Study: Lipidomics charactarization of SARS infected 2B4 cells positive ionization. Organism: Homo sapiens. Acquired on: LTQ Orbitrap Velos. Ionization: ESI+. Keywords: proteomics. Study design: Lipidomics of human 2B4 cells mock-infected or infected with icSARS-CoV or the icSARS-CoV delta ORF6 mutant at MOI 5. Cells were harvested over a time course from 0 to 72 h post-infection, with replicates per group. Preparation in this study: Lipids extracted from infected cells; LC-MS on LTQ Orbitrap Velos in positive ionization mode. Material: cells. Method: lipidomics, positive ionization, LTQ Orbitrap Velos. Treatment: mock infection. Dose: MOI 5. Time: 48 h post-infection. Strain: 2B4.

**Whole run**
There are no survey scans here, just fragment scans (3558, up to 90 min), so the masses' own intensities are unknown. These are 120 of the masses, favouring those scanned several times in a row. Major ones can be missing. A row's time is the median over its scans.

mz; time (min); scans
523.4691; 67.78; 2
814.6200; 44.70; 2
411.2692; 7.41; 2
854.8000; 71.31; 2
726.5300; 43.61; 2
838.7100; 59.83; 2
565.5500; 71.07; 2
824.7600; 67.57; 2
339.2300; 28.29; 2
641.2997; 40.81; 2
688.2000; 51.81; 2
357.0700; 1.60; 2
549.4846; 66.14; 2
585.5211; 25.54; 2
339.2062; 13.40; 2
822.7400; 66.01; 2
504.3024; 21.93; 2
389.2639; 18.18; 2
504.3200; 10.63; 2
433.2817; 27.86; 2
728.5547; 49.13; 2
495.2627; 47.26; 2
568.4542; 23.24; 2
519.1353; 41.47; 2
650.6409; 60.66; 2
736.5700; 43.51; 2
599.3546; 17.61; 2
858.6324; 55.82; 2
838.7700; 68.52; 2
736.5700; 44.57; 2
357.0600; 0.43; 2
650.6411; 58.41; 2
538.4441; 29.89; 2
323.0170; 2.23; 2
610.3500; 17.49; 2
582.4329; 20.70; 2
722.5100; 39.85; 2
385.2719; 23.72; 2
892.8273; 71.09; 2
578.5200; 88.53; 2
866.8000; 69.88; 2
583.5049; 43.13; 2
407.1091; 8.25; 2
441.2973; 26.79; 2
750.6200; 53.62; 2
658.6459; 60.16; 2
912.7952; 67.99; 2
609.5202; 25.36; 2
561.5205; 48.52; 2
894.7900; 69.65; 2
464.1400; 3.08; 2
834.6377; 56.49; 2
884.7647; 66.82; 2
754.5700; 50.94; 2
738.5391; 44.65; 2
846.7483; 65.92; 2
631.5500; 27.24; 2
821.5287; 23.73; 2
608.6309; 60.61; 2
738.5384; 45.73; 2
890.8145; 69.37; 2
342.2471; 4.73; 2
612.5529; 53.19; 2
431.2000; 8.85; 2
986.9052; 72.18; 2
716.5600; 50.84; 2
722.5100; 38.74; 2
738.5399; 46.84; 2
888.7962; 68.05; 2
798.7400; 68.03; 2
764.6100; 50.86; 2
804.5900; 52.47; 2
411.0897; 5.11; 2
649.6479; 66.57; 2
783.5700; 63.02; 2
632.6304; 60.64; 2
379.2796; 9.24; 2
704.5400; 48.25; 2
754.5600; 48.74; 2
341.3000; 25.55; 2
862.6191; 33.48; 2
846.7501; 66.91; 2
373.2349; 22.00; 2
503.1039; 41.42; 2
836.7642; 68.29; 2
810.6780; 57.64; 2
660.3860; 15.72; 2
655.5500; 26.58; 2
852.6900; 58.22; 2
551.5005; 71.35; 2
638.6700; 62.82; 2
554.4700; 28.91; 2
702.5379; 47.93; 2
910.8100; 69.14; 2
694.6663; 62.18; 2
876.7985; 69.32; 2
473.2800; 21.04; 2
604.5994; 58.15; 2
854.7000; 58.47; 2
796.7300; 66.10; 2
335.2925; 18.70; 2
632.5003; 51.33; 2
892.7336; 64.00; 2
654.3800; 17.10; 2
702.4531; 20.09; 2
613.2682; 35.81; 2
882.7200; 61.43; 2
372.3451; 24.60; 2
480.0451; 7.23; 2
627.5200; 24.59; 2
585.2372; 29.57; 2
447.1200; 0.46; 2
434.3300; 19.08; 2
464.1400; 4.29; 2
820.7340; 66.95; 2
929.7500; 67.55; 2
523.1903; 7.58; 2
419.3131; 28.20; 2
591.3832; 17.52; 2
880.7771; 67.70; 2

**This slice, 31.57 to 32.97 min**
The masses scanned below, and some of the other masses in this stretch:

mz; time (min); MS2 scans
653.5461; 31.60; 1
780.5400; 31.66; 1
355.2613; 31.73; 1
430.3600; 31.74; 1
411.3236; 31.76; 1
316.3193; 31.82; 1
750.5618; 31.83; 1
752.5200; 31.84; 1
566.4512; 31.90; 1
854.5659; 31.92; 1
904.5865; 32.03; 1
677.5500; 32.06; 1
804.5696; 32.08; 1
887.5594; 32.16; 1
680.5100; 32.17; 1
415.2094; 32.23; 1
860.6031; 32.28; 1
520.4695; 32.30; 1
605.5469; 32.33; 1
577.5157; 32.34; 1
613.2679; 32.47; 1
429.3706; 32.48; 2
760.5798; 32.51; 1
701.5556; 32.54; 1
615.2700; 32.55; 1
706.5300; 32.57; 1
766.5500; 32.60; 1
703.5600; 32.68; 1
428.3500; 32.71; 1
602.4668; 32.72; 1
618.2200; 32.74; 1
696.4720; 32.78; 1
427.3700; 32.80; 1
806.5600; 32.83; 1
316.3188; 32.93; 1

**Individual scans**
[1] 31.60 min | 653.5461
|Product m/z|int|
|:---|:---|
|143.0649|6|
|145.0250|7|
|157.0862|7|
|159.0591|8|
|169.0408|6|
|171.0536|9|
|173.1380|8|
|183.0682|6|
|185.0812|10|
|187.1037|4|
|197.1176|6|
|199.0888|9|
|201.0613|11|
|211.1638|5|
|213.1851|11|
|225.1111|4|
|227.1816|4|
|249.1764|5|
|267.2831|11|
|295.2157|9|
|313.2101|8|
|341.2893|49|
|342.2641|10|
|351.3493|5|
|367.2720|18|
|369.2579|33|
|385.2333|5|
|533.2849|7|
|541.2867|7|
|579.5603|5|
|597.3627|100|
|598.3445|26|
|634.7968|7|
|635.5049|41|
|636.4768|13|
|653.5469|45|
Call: Ion formula C43H73O4+; adduct and structure open. A better scan would help confirm this. Much of the strong signal is not assigned to this ion.

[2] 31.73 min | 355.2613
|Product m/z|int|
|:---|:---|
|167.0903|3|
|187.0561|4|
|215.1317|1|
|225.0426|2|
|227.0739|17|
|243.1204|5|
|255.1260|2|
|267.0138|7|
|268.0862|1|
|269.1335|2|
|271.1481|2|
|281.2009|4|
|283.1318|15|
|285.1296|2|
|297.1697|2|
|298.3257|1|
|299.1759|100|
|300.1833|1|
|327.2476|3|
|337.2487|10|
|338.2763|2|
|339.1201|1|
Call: Best ion formula, uncertain: C24H35O2+. A better scan would help confirm this. Much of the strong signal is not assigned to this ion.

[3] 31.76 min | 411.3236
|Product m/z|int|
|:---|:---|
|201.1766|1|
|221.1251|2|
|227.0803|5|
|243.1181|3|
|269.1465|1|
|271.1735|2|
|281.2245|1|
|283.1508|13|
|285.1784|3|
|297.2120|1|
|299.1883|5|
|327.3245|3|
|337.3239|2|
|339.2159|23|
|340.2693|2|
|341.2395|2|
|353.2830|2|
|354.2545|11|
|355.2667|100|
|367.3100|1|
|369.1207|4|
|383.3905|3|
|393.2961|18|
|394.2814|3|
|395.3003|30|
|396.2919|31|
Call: Best ion formula, uncertain: C28H43O2+. A better scan would help confirm this. Much of the strong signal is not assigned to this ion.

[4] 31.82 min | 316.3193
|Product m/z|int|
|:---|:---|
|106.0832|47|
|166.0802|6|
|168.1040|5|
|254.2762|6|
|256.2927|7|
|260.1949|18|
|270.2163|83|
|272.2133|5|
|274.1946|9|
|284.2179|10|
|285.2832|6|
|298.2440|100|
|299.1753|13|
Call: Best ion formula, uncertain: C19H42NO2+.

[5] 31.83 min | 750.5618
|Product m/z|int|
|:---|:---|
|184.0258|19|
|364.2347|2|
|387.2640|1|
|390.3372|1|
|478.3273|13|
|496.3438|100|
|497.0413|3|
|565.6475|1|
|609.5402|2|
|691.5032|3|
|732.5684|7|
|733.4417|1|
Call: Best ion formula, uncertain: C40H81NO9P+. A better scan would help confirm this.

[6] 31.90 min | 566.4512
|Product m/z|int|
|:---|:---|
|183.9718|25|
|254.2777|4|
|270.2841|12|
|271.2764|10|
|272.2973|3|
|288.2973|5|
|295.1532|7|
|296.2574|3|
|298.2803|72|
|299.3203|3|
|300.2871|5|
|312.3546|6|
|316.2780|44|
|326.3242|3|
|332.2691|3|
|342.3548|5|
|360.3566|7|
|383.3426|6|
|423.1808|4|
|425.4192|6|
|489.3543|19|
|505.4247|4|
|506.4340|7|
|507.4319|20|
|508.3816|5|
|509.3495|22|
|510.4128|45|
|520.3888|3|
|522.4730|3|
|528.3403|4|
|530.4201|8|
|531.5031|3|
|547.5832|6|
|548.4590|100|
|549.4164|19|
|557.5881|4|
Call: Ion formula C30H65NO6P+; adduct and structure open. A better scan would help confirm this.

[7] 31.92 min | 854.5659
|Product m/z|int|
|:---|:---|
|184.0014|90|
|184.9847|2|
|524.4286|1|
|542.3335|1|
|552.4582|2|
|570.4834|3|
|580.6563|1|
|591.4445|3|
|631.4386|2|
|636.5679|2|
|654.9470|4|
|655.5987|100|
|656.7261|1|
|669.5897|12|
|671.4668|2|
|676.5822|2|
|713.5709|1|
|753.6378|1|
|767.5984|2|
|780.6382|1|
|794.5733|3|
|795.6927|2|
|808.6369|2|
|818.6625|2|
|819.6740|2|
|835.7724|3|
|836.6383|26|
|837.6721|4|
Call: Best ion formula, uncertain: C50H81NO8P+. A better scan would help confirm this.

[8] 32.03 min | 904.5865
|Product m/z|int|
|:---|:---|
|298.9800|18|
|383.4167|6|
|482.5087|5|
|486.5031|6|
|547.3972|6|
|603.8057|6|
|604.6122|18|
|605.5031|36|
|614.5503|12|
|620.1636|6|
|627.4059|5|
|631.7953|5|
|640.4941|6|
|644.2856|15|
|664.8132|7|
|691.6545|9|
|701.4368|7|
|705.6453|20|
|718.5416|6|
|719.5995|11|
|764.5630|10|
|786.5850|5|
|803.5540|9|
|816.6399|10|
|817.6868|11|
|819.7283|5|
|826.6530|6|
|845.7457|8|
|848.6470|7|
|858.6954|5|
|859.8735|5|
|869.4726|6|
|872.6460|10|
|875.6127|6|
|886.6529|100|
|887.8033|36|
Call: Best ion formula, uncertain: C47H87NO13P+. Much of the strong signal is not assigned to this ion.

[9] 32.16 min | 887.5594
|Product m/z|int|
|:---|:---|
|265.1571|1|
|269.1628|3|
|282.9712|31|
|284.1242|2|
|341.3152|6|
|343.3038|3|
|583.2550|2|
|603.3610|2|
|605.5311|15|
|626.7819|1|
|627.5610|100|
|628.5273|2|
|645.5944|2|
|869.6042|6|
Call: Best ion formula, uncertain: C45H85NaO13P+. A better scan would help confirm this.
Peak formulas, by exact mass: 605.5311 C35H73O7+

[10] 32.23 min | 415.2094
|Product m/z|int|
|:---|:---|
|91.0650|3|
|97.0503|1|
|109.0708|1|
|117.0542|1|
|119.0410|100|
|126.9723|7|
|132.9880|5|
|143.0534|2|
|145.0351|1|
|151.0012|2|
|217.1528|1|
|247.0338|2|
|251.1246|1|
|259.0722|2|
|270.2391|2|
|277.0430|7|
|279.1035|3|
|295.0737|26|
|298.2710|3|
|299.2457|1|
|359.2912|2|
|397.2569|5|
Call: Best ion formula, uncertain: C24H31O6+. A better scan would help confirm this. Much of the strong signal is not assigned to this ion.

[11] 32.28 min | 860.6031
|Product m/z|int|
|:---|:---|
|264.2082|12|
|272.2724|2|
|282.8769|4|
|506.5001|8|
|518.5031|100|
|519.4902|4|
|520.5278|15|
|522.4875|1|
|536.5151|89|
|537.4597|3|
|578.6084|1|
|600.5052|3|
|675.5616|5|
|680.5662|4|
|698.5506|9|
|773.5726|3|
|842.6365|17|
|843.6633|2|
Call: Best ion formula, uncertain: C46H86NO13+. A better scan would help confirm this.
Peak formulas, by exact mass: 264.2082 C17H28O2+•; 698.5506 C40H76NO8+

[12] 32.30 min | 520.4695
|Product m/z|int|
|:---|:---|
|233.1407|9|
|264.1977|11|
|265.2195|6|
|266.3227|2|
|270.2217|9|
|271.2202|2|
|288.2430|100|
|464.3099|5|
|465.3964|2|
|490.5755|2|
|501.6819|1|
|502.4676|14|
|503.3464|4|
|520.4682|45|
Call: Ranked ion formulas (unconfirmed): C33H62NO3+, score 0.32.

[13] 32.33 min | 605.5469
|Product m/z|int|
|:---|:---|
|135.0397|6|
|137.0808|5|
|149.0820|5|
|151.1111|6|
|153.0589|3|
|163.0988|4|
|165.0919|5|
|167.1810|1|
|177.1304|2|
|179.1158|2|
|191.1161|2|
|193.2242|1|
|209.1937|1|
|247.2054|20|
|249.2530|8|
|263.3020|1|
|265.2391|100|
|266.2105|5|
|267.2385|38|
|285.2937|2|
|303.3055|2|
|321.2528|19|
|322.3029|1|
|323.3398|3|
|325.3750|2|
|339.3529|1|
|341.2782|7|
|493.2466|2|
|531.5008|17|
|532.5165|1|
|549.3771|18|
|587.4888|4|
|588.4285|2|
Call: Ion formula C39H73O4+; adduct and structure open. A better scan would help confirm this.

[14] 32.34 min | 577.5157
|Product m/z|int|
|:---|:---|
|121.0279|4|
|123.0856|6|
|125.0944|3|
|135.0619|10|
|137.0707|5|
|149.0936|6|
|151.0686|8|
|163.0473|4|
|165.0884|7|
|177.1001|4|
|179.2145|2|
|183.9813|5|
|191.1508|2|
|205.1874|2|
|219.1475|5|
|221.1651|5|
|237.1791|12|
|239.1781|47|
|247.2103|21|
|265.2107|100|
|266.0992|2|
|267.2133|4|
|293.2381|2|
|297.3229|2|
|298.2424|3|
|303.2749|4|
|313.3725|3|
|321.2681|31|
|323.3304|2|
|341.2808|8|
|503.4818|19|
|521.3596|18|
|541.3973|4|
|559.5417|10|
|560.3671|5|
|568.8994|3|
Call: Best ion formula, uncertain: C37H69O4+. A better scan would help confirm this.

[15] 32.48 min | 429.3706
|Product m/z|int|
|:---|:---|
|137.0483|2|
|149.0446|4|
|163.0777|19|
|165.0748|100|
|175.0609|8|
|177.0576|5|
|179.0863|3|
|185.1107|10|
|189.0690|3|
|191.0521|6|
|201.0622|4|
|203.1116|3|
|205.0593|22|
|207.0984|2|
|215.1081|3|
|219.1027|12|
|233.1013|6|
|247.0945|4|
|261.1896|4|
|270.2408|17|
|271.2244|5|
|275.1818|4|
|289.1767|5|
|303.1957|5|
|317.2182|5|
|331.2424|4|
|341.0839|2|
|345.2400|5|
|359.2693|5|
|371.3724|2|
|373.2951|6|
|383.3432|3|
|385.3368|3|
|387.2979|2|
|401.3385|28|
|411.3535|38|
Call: Best ion formula, uncertain: C29H49O2+. A better scan would help confirm this. Much of the strong signal is not assigned to this ion.

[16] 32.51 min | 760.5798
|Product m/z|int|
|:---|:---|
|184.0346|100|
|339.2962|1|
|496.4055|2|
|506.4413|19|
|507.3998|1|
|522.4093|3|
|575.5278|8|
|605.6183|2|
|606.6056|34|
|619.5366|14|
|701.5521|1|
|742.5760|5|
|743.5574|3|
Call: Best ion formula, uncertain: C42H83NO8P+. A better scan would help confirm this.

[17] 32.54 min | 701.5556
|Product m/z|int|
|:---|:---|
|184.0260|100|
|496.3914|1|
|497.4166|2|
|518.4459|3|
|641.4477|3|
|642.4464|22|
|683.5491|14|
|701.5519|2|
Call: Best ion formula, uncertain: C39H78N2O6P+. A better scan would help confirm this.

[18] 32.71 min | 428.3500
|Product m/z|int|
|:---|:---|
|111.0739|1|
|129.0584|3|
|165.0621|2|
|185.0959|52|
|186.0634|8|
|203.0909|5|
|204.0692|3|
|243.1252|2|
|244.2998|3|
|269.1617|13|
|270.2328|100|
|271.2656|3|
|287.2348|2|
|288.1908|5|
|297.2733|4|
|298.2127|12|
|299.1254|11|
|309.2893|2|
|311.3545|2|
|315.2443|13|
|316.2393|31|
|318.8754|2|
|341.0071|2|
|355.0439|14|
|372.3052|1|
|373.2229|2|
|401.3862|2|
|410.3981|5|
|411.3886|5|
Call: Best ion formula, uncertain: C28H46NO2+.
Peak formulas, by exact mass: 185.0959 C13H13O+; 270.2328 C20H30+•; 316.2393 C21H32O2+•

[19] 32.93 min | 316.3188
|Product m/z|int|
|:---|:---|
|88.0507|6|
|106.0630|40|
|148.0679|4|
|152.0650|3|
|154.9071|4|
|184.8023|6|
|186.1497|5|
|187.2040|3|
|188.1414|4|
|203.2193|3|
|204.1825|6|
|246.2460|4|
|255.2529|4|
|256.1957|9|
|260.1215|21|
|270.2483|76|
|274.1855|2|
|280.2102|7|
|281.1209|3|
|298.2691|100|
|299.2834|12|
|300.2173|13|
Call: Best ion formula, uncertain: C19H42NO2+. A better scan would help confirm this.

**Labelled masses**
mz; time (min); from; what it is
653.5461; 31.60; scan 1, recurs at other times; probably C43H73O4+ (the spectrum may be mixed) (perhaps background, or a peak's tail)
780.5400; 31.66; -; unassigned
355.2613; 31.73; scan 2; tentatively C24H35O2+ (the spectrum may be mixed)
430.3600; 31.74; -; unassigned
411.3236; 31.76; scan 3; tentatively C28H43O2+ (the spectrum may be mixed)
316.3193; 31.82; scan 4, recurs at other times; tentatively C19H42NO2+ (perhaps background, or a peak's tail)
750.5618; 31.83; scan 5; tentatively C40H81NO9P+
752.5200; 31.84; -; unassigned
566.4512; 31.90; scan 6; probably C30H65NO6P+
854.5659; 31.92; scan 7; tentatively C50H81NO8P+
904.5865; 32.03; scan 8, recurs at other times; tentatively C47H87NO13P+ (the spectrum may be mixed) (perhaps background, or a peak's tail)
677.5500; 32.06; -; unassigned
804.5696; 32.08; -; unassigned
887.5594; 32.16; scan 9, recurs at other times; tentatively C45H85NaO13P+ (perhaps background, or a peak's tail)
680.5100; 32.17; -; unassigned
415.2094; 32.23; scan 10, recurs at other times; tentatively C24H31O6+ (the spectrum may be mixed) (perhaps background, or a peak's tail)
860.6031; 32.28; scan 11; tentatively C46H86NO13+
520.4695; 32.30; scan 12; unassigned
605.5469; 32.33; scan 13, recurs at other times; probably C39H73O4+ (perhaps background, or a peak's tail)
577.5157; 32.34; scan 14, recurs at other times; tentatively C37H69O4+ (perhaps background, or a peak's tail)
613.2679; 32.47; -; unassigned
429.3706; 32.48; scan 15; tentatively C29H49O2+ (the spectrum may be mixed)
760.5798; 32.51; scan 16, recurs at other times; tentatively C42H83NO8P+ (perhaps background, or a peak's tail)
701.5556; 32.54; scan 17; tentatively C39H78N2O6P+
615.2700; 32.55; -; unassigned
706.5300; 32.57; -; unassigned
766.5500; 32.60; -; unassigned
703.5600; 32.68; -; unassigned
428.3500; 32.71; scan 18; tentatively C28H46NO2+
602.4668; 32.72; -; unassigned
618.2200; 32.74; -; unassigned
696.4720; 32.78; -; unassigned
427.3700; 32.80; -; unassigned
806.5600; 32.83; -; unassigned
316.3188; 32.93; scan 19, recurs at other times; tentatively C19H42NO2+ (perhaps background, or a peak's tail)